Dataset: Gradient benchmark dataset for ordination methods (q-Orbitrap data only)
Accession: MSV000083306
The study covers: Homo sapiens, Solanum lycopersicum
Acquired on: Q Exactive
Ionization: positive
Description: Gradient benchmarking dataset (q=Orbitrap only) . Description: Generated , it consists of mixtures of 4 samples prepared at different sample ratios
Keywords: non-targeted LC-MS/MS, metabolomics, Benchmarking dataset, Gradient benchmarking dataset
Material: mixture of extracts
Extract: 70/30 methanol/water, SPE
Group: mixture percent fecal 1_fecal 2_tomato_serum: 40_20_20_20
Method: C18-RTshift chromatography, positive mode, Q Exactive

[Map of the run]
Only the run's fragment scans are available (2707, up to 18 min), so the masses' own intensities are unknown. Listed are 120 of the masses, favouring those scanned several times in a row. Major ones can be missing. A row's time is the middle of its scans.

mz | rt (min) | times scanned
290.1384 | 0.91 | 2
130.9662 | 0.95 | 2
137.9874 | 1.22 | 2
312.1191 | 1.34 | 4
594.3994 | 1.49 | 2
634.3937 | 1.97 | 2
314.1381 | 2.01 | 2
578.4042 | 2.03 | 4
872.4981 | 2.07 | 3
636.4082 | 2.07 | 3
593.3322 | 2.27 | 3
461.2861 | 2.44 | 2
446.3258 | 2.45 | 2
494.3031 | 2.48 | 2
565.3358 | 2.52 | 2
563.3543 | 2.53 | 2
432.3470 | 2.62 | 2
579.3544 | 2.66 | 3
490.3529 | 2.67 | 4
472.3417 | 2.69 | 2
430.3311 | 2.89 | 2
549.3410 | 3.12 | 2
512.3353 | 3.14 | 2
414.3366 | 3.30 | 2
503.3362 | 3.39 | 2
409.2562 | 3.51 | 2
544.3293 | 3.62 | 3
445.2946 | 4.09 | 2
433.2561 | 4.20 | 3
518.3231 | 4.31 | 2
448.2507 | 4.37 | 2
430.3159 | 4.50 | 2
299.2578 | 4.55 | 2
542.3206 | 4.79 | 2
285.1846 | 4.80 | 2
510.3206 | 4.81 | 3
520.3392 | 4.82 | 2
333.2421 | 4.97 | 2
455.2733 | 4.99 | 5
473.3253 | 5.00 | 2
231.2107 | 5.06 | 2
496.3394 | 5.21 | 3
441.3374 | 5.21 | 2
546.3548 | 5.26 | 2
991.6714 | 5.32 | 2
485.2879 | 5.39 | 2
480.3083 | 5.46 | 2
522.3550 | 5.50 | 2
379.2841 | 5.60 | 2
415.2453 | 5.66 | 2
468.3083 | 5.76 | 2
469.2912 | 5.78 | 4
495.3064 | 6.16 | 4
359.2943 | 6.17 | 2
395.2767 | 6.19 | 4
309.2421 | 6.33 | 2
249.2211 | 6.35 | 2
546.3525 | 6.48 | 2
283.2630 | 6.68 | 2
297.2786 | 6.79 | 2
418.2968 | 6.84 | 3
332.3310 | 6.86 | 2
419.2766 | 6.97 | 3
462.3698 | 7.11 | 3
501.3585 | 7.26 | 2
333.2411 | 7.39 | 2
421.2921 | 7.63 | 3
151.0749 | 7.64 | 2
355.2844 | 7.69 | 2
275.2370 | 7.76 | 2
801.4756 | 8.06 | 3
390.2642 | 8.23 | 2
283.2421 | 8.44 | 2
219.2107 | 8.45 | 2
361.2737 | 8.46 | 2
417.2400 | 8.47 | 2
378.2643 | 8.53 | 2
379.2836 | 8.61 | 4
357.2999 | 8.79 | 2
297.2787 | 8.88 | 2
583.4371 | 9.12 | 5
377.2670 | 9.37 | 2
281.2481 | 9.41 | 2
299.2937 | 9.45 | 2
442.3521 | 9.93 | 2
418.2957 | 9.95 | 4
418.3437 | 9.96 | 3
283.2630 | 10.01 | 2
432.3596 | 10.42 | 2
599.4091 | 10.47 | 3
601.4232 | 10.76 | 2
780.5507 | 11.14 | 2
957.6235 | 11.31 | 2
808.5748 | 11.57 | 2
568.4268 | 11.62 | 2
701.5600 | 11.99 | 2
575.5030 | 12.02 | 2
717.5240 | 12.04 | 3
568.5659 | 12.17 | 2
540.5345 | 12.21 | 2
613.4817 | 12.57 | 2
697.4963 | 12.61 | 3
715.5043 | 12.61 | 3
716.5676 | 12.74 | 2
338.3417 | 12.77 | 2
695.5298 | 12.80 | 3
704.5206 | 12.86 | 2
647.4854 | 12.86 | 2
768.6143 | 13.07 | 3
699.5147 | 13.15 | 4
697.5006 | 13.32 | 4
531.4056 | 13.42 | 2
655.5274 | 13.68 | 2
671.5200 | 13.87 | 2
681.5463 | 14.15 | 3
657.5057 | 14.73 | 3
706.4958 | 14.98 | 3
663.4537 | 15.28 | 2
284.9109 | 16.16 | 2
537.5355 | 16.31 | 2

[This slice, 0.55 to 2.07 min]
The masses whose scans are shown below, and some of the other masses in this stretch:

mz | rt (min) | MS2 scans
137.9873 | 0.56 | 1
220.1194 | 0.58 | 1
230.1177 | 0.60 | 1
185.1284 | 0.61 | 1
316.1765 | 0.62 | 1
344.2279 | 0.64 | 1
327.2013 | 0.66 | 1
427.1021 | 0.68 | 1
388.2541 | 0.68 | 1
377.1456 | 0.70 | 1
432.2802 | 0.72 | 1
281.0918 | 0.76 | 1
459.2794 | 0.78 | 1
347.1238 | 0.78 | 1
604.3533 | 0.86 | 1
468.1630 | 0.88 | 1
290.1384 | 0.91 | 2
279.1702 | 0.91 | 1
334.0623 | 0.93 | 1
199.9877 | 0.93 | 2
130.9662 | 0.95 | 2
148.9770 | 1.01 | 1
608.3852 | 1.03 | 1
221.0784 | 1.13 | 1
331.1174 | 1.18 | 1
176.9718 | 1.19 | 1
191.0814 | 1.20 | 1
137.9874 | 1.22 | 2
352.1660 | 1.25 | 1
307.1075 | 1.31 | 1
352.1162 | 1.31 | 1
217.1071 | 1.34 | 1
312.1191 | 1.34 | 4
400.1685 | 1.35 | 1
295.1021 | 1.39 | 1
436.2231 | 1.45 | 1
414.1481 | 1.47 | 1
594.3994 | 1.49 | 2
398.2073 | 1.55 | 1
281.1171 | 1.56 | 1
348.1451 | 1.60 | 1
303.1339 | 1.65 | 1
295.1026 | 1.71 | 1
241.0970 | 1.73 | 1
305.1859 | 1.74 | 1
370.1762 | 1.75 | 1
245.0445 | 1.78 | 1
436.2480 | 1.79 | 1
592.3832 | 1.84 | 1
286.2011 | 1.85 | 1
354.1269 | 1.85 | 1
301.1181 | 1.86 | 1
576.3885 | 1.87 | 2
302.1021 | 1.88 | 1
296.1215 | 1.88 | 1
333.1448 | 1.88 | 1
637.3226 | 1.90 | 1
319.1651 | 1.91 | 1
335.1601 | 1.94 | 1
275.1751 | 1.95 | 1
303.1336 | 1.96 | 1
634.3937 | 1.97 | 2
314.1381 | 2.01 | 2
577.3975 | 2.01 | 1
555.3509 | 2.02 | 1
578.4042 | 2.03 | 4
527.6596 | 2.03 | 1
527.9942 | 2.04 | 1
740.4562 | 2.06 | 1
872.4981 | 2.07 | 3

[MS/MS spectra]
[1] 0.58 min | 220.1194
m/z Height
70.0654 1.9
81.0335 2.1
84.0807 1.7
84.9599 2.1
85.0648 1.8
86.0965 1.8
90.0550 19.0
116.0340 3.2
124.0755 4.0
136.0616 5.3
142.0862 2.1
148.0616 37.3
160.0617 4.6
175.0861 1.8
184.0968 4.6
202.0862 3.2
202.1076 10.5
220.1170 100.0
Precursor loses H2O to 202.1076. Fragments with one fitting formula: 160.0617 C7H6N5+, 148.0616 C6H6N5+, 142.0862 C7H12NO2+, 136.0616 C5H6N5+, 116.0340 C4H6NO3+, 90.0550 C3H8NO2+, 70.0654 C4H8N+.

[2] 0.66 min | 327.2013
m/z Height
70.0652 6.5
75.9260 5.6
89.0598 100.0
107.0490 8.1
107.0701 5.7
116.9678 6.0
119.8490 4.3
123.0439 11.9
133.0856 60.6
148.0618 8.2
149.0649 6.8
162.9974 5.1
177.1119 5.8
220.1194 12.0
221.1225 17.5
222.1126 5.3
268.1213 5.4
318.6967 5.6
heptaethylene glycol, OCCOCCOCCOCCOCCOCCOCCO; C14H30O8, [M+H]+. No standard was run. Class: Organooxygen compounds. This scan alone may not settle the call.
Assigned peaks: 89.0598 C4H9O2+ (*CCOCCO) | 107.0490 C7H7O+ | 107.0701 C4H11O3+ (*OCCOCCO) | 123.0439 C7H7O2+ | 177.1119 C8H17O4+ (*CCOCCOCCOCCO)
Ranked candidates for C14H30O8 [M+H]+: heptaethylene glycol, OCCOCCOCCOCCOCCOCCOCCO, p=0.92 | none of these, p=0.08

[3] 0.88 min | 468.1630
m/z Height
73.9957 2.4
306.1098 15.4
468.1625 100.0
[M+Na]+ of C23H27NO8; a weak lead is O=C(C=Cc1ccc(OC2OC(CO)C(O)C(O)C2O)cc1)NCCc1ccc(O)cc1 or something close to it. Class: Organooxygen compounds. This ion alone may not settle the call.
Assigned peaks: 306.1098 C17H17NNaO3+ | 468.1625 C23H27NNaO8+ (precursor)

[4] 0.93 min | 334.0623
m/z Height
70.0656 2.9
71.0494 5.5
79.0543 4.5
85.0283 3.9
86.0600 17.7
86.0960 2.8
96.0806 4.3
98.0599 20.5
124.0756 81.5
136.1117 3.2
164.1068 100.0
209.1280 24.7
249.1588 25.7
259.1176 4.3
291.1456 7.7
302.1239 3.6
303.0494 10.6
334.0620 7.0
Fragments with one fitting formula: 124.0756 C7H10NO+, 98.0599 C5H8NO+, 86.0600 C4H8NO+, 71.0494 C4H7O+. Formula candidates: C12H17ClN3O4S+ 0.32.

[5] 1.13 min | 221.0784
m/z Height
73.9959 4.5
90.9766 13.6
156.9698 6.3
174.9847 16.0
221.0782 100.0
Best ion formula, uncertain: C10H14NaO4+.

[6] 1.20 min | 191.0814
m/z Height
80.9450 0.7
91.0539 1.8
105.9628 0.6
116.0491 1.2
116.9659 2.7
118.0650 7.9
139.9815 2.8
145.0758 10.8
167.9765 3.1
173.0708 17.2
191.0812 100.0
Ion C10H11N2O2+, likely [M+H]+ of C10H10N2O2; structure open. This scan alone may not settle the call.
Assigned peaks: 91.0539 C7H7+ | 116.0491 C8H6N+ (C2H5NO2 lost) | 118.0650 C8H8N+ (C2H3NO2 lost) | 145.0758 C9H9N2+ (CH2O2 lost) | 173.0708 C10H9N2O+ (H2O lost) | 191.0812 C10H11N2O2+ (precursor)
Ranked candidates for C10H10N2O2 [M+H]+: 6,7-dimethyl-1,4-dihydroquinoxaline-2,3-dione, Cc1cc2[nH]c(=O)c(=O)[nH]c2cc1C, p=0.11 | none of these, p=0.89

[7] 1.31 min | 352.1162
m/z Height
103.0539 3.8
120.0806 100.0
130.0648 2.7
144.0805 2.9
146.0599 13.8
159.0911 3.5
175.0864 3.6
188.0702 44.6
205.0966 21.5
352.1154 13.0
Fragments with one fitting formula: 120.0806 C8H10N+. Commonly read as 120.0806 (phenylalanine immonium), though other structures fit. Formula candidates: C12H22N3O7S+ 0.09.

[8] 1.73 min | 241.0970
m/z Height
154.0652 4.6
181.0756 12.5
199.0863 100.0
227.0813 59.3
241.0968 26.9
Ion C14H13N2O2+, likely [M+H]+ of C14H12N2O2; structure open.
Assigned peaks: 154.0652 C11H8N+ (C3H5NO2 lost) | 181.0756 C12H9N2+ (C2H4O2 lost) | 199.0863 C12H11N2O+ (C2H2O lost) | 227.0813 C13H11N2O2+ (CH2 lost) | 241.0968 C14H13N2O2+ (precursor)
Ranked candidates for C14H12N2O2 [M+H]+: COC(=O)c1cc2c([nH]c3ccccc32)c(C)n1, p=0.10 | none of these, p=0.90

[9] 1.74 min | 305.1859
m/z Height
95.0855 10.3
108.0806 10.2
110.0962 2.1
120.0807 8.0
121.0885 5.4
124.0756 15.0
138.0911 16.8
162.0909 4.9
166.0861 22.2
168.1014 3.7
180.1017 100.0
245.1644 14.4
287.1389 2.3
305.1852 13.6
Ion formula C17H25N2O3+; adduct and structure open.
Assigned peaks: 95.0855 C7H11+ | 108.0806 C7H10N+ | 120.0807 C8H10N+ | 124.0756 C7H10NO+ | 138.0911 C8H12NO+ | 162.0909 C10H12NO+ | 166.0861 C9H12NO2+ | 180.1017 C10H14NO2+ | 245.1644 C15H21N2O+ (C2H4O2 lost) | 305.1852 C17H25N2O3+ (precursor)

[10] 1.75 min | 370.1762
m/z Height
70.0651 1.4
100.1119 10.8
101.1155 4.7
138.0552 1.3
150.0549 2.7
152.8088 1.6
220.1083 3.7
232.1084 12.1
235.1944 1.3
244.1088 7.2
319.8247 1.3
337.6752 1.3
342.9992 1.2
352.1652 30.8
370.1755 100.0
Ion C20H24N3O4+, likely [M+H]+ of C20H23N3O4; structure open.
Assigned peaks: 70.0651 C4H8N+ | 100.1119 C6H14N+ | 138.0552 C7H8NO2+ | 150.0549 C8H8NO2+ | 220.1083 C11H14N3O2+ | 232.1084 C12H14N3O2+ | 352.1652 C20H22N3O3+ (H2O lost) | 370.1755 C20H24N3O4+ (precursor)

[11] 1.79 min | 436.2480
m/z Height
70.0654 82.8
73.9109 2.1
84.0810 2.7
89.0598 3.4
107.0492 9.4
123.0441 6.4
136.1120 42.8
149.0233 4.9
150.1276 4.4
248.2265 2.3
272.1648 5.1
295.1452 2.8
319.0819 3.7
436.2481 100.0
Best ion formula, uncertain: C27H34NO4+.
Assigned peaks: 70.0654 C4H8N+ | 107.0492 C7H7O+ | 123.0441 C7H7O2+ | 136.1120 C9H14N+ | 149.0233 C8H5O3+ | 150.1276 C10H16N+ | 272.1648 C17H22NO2+ | 436.2481 C27H34NO4+ (precursor)

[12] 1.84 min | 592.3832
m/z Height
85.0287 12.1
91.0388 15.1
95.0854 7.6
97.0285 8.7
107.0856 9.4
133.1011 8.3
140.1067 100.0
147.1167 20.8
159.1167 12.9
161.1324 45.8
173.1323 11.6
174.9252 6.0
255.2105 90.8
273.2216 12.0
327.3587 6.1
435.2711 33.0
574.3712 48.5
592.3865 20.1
Ion C33H54NO8+, likely [M+H]+ of C33H53NO8; structure open. Class: Steroids and steroid derivatives.
Assigned peaks: 85.0287 C4H5O2+ | 91.0388 C3H7O3+ | 95.0854 C7H11+ | 97.0285 C5H5O2+ | 107.0856 C8H11+ | 140.1067 C8H14NO+ | 147.1167 C11H15+ | 159.1167 C12H15+ | 161.1324 C12H17+ | 173.1323 C13H17+ | 255.2105 C19H27+ | 273.2216 C19H29O+ | 592.3865 C33H54NO8+ (precursor)
Ranked candidates for C33H53NO8 [M+H]+: CC1CNC2(OC3CC4C5CCC6CC(OC7OC(CO)C(O)C(O)C7O)CCC6(C)C5CCC4(C)C3C2C)C(=O)C1 (in silico), p=0.15 | none of these, p=0.85

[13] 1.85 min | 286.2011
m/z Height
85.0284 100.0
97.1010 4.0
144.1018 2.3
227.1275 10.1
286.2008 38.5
Ion formula C15H28NO4+; adduct and structure open. Class: Fatty Acyls.
Assigned peaks: 85.0284 C4H5O2+ | 97.1010 C7H13+ | 227.1275 C12H19O4+ (C3H9N lost) | 286.2008 C15H28NO4+ (precursor)

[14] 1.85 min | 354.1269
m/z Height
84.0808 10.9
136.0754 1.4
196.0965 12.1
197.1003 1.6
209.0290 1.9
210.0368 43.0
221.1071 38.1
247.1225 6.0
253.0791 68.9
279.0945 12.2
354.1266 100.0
Ion C19H20N3O2S+, likely [M+H]+ of C19H19N3O2S; structure open. Class: Benzothiazepines.
Assigned peaks: 84.0808 C5H10N+ | 210.0368 C13H8NS+ | 221.1071 C15H13N2+ | 247.1225 C17H15N2+ | 253.0791 C15H13N2S+ | 279.0945 C17H15N2S+ (C2H5NO2 lost) | 354.1266 C19H20N3O2S+ (precursor)
Ranked candidates for C19H19N3O2S [M+H]+: O=C(O)CN1CCN(C2=Nc3ccccc3Sc3ccccc32)CC1 (in silico), p=0.20 | none of these, p=0.80

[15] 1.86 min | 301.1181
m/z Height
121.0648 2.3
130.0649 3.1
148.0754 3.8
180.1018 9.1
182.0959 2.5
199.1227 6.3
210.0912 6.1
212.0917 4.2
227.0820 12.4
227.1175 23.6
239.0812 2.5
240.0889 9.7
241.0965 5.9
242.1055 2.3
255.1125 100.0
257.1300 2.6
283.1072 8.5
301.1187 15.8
Ion formula C16H17N2O4+; adduct and structure open.
Assigned peaks: 180.1018 C10H14NO2+ | 199.1227 C13H15N2+ | 210.0912 C14H12NO+ (C2H5NO3 lost) | 212.0917 C10H14NO4+ (C6H3N lost) | 227.0820 C13H11N2O2+ (C3H6O2 lost) | 227.1175 C14H15N2O+ (C2H2O3 lost) | 241.0965 C14H13N2O2+ (C2H4O2 lost) | 255.1125 C15H15N2O2+ (CH2O2 lost) | 283.1072 C16H15N2O3+ (H2O lost) | 301.1187 C16H17N2O4+ (precursor)

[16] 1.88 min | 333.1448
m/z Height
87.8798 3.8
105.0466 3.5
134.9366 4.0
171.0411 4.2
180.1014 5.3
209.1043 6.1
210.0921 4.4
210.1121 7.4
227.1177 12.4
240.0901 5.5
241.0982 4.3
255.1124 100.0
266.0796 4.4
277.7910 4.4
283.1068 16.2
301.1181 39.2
Ion C17H21N2O5+, likely [M+H]+ of C17H20N2O5; structure open.
Assigned peaks: 180.1014 C10H14NO2+ | 210.0921 C14H12NO+ | 210.1121 C11H16NO3+ | 227.1177 C14H15N2O+ | 255.1124 C15H15N2O2+ (C2H6O3 lost) | 283.1068 C16H15N2O3+ | 301.1181 C16H17N2O4+ (CH4O lost)

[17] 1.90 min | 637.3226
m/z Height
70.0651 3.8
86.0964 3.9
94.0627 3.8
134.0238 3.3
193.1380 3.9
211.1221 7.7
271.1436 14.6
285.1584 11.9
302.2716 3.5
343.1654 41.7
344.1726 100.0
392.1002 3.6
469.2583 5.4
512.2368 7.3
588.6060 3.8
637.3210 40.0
Ion C34H45N4O8+, likely [2M+H]+ of C17H22N2O4; structure open. This ion alone may not settle the call.
Assigned peaks: 211.1221 C14H15N2+ | 271.1436 C16H19N2O2+ | 343.1654 C19H23N2O4+ | 344.1726 C19H24N2O4+• | 512.2368 C27H34N3O7+ | 637.3210 C34H45N4O8+ (precursor)

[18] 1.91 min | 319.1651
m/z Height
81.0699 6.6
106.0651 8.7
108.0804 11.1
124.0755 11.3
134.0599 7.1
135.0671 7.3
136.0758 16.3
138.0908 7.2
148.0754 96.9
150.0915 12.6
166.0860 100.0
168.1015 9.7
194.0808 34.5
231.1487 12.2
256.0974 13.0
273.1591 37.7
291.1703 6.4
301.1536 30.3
Ion C17H23N2O4+, likely [M+H]+ of C17H22N2O4; structure open.
Assigned peaks: 81.0699 C6H9+ | 106.0651 C7H8N+ | 108.0804 C7H10N+ | 124.0755 C7H10NO+ | 134.0599 C8H8NO+ | 136.0758 C8H10NO+ | 138.0908 C8H12NO+ | 148.0754 C9H10NO+ | 150.0915 C9H12NO+ | 166.0860 C9H12NO2+ | 168.1015 C9H14NO2+ | 194.0808 C10H12NO3+ | 231.1487 C14H19N2O+ (C3H4O3 lost) | 256.0974 C15H14NO3+ | 273.1591 C16H21N2O2+ (CH2O2 lost) | 291.1703 C16H23N2O3+ (CO lost) | 301.1536 C17H21N2O3+ (H2O lost)

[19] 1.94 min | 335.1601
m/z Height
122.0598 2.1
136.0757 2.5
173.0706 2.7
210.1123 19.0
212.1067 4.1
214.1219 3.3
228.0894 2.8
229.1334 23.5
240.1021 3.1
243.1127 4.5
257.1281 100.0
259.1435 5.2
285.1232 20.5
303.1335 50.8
Ion C17H23N2O5+, likely [M+H]+ of C17H22N2O5; structure open.
Assigned peaks: 210.1123 C11H16NO3+ | 212.1067 C14H14NO+ | 229.1334 C14H17N2O+ | 243.1127 C14H15N2O2+ (C3H8O3 lost) | 257.1281 C15H17N2O2+ (C2H6O3 lost) | 259.1435 C15H19N2O2+ (C2H4O3 lost) | 285.1232 C16H17N2O3+ | 303.1335 C16H19N2O4+ (CH4O lost)

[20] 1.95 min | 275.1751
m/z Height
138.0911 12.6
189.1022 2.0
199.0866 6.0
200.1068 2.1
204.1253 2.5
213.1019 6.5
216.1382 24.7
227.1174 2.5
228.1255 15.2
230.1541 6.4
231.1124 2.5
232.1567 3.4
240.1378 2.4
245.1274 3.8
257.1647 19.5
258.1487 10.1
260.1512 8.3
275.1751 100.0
Ion formula C16H23N2O2+; adduct and structure open.
Assigned peaks: 138.0911 C8H12NO+ | 189.1022 C11H13N2O+ (C5H10O lost) | 200.1068 C13H14NO+ (C3H9NO lost) | 213.1019 C13H13N2O+ | 216.1382 C14H18NO+ (C2H5NO lost) | 227.1174 C14H15N2O+ | 228.1255 C14H16N2O+• | 230.1541 C15H20NO+ (CH3NO lost) | 231.1124 C13H15N2O2+ (C3H8 lost) | 232.1567 C14H20N2O+• | 240.1378 C16H18NO+ (H2O + NH3 lost) | 245.1274 C14H17N2O2+ (C2H6 lost) | 257.1647 C16H21N2O+ (H2O lost) | 258.1487 C16H20NO2+ (NH3 lost) | 260.1512 C15H20N2O2+• | 275.1751 C16H23N2O2+ (precursor)

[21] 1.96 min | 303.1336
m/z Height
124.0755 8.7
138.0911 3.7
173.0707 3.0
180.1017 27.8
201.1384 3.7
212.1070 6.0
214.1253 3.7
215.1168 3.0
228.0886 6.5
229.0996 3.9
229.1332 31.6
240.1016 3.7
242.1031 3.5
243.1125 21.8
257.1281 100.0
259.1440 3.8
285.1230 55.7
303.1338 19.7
Ion formula C16H19N2O4+; adduct and structure open.
Assigned peaks: 124.0755 C7H10NO+ | 180.1017 C10H14NO2+ | 212.1070 C14H14NO+ (C2H5NO3 lost) | 229.1332 C14H17N2O+ (C2H2O3 lost) | 243.1125 C14H15N2O2+ (C2H4O2 lost) | 257.1281 C15H17N2O2+ (CH2O2 lost) | 285.1230 C16H17N2O3+ (H2O lost) | 303.1338 C16H19N2O4+ (precursor)

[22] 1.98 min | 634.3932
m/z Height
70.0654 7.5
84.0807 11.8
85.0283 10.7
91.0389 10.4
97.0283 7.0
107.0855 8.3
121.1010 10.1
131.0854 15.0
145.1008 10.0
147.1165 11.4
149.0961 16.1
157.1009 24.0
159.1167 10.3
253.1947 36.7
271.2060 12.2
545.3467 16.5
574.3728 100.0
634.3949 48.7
Ion C35H56NO9+, likely [M+H]+ of C35H55NO9; structure open.
Assigned peaks: 70.0654 C4H8N+ | 84.0807 C5H10N+ | 85.0283 C4H5O2+ | 91.0389 C3H7O3+ | 97.0283 C5H5O2+ | 107.0855 C8H11+ | 131.0854 C10H11+ | 145.1008 C11H13+ | 147.1165 C11H15+ | 149.0961 C10H13O+ | 157.1009 C12H13+ | 159.1167 C12H15+ | 253.1947 C19H25+ | 271.2060 C19H27O+ | 545.3467 C32H49O7+ (C3H7NO2 lost) | 574.3728 C33H52NO7+ (C2H4O2 lost) | 634.3949 C35H56NO9+ (precursor)
Ranked candidates for C35H55NO9 [M+H]+: CC(=O)OC1CC(C)CNC12OC1CC3C4CC=C5CC(OC6OC(CO)C(O)C(O)C6O)CCC5(C)C4CCC3(C)C1C2C (in silico), p=0.15 | CC(=O)OC1CC2C(CC=C3CC(OC4OC(CO)C(O)C(O)C4O)CCC32C)C2CCC(C(C)(O)C3=NCC(C)CC3)C12C, p=0.04 | none of these, p=0.81

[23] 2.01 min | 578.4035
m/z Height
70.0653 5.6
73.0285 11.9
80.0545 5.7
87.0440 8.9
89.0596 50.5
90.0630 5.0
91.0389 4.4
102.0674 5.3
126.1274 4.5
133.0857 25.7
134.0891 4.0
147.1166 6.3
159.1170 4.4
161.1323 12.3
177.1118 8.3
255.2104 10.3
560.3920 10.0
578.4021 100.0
[M+H]+ of C33H55NO7; a weak lead is CC1CCC2(NC1)OC1CC3C4CCC5CC(OC6OC(CO)C(O)C(O)C6O)CCC5(C)C4CCC3(C)C1C2C or something close to it. This scan alone may not settle the call.
Assigned peaks: 70.0653 C4H8N+ | 73.0285 C3H5O2+ | 87.0440 C4H7O2+ | 91.0389 C3H7O3+ | 126.1274 C8H16N+ | 147.1166 C11H15+ | 159.1170 C12H15+ | 161.1323 C12H17+ | 255.2104 C19H27+ | 560.3920 C33H54NO6+ (H2O lost) | 578.4021 C33H56NO7+ (precursor)

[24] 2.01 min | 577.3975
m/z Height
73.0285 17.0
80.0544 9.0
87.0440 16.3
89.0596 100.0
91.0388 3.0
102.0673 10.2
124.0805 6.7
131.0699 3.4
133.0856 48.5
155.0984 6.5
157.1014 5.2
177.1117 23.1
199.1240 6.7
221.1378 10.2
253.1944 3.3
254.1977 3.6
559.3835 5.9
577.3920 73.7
Fragments with one fitting formula: 157.1014 C12H13+, 89.0596 C4H9O2+, 87.0440 C4H7O2+, 73.0285 C3H5O2+. Commonly read as 89.0596 (polyethylene glycol unit), though other structures fit. Formula candidates: C29H58N2O7P+ 0.20.

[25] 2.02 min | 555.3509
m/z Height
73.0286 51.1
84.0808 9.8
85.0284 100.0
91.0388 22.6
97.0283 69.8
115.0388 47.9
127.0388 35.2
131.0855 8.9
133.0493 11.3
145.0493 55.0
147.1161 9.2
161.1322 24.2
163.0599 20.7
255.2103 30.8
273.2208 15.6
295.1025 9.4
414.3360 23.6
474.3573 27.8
Fragments with one fitting formula: 163.0599 C6H11O5+, 161.1322 C12H17+, 147.1161 C11H15+, 145.0493 C6H9O4+, 133.0493 C5H9O4+, 131.0855 C10H11+, 127.0388 C6H7O3+, 115.0388 C5H7O3+, 97.0283 C5H5O2+, 91.0388 C3H7O3+, 85.0284 C4H5O2+, 84.0808 C5H10N+, 73.0286 C3H5O2+. Commonly read as 163.0599 (hexose oxonium), though other structures fit.

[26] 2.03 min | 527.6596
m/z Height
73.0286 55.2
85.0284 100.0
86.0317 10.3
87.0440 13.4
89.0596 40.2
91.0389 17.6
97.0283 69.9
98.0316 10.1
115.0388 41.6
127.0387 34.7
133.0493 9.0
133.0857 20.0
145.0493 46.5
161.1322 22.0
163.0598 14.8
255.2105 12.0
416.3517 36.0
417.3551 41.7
Fragments with one fitting formula: 163.0598 C6H11O5+, 161.1322 C12H17+, 145.0493 C6H9O4+, 133.0493 C5H9O4+, 127.0387 C6H7O3+, 115.0388 C5H7O3+, 97.0283 C5H5O2+, 91.0389 C3H7O3+, 89.0596 C4H9O2+, 87.0440 C4H7O2+, 85.0284 C4H5O2+, 73.0286 C3H5O2+. Commonly read as 89.0596 (polyethylene glycol unit), though other structures fit.

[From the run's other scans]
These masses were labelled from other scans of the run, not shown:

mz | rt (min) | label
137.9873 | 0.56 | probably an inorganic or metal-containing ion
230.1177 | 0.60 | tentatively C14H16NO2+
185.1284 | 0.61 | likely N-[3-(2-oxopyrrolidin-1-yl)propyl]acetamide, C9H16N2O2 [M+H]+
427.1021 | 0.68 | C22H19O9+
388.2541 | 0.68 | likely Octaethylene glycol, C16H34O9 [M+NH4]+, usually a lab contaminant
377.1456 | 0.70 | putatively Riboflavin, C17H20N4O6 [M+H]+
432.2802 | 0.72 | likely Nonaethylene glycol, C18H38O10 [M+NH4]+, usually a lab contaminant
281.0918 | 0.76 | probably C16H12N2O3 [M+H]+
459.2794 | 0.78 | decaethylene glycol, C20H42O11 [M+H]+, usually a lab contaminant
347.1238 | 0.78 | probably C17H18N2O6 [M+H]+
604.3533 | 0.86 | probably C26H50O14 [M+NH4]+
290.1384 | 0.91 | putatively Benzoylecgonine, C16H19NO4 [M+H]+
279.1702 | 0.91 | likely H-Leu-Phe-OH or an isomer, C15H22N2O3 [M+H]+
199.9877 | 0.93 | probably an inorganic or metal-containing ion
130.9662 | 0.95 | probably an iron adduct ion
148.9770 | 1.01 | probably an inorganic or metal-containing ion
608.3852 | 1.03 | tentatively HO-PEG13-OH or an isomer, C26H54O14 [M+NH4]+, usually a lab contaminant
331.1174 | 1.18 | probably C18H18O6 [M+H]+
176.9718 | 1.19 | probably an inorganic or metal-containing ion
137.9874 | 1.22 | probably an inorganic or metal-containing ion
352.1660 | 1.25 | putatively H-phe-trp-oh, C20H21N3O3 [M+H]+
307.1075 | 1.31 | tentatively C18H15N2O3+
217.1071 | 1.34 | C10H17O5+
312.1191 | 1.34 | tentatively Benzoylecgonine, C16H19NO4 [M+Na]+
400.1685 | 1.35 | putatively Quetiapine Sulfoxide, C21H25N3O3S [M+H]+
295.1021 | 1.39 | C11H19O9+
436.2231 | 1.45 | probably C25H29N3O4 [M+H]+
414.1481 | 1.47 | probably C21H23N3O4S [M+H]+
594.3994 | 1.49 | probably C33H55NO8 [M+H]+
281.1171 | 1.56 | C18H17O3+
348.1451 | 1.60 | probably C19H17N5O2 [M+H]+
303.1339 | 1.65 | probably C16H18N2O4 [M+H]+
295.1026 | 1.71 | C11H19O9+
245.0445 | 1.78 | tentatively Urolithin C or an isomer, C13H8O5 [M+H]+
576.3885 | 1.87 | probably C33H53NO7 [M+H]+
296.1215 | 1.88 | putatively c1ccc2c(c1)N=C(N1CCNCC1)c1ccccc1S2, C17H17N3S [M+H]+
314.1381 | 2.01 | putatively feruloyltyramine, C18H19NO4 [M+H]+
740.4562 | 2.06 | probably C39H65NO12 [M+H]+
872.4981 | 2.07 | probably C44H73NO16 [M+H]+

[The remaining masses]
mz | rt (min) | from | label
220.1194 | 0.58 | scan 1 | unknown
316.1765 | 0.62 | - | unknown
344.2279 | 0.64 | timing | probably [M+NH4]+ of the molecule that gives 327.2013 (likely heptaethylene glycol), usually a lab contaminant
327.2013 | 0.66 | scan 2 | likely heptaethylene glycol, C14H30O8 [M+H]+, usually a lab contaminant
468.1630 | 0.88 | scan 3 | tentatively O=C(C=Cc1ccc(OC2OC(CO)C(O)C(O)C2O)cc1)NCCc1ccc(O)cc1 or an isomer, C23H27NO8 [M+Na]+
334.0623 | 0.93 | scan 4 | unknown
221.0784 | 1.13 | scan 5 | tentatively C10H14NaO4+
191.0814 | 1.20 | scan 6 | probably C10H10N2O2 [M+H]+
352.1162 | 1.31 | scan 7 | unknown
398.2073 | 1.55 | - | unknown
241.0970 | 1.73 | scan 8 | probably C14H12N2O2 [M+H]+
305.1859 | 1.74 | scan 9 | C17H25N2O3+
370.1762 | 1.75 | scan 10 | probably C20H23N3O4 [M+H]+
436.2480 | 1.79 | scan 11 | tentatively C27H34NO4+
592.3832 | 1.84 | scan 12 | probably C33H53NO8 [M+H]+
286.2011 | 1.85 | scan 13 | C15H28NO4+
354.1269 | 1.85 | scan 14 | probably C19H19N3O2S [M+H]+
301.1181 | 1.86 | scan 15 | C16H17N2O4+
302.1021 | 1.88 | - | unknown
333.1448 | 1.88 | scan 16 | probably C17H20N2O5 [M+H]+
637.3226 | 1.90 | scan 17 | probably C17H22N2O4 [2M+H]+
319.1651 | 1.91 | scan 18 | probably C17H22N2O4 [M+H]+
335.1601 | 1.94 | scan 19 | probably C17H22N2O5 [M+H]+
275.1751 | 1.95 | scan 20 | C16H23N2O2+
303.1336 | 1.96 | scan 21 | C16H19N2O4+
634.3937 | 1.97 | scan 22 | probably C35H55NO9 [M+H]+
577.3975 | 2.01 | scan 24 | unknown
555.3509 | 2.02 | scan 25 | unknown
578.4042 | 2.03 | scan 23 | tentatively CC1CCC2(NC1)OC1CC3C4CCC5CC(OC6OC(CO)C(O)C(O)C6O)CCC5(C)C4CCC3(C)C1C2C or an isomer, C33H55NO7 [M+H]+
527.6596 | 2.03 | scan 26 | unknown
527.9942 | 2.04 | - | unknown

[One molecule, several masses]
- At 0.66 min, 2 masses probably come from one molecule, likely heptaethylene glycol (C14H30O8), usually a lab contaminant: 327.2013 [M+H]+ and 344.2279 [M+NH4]+.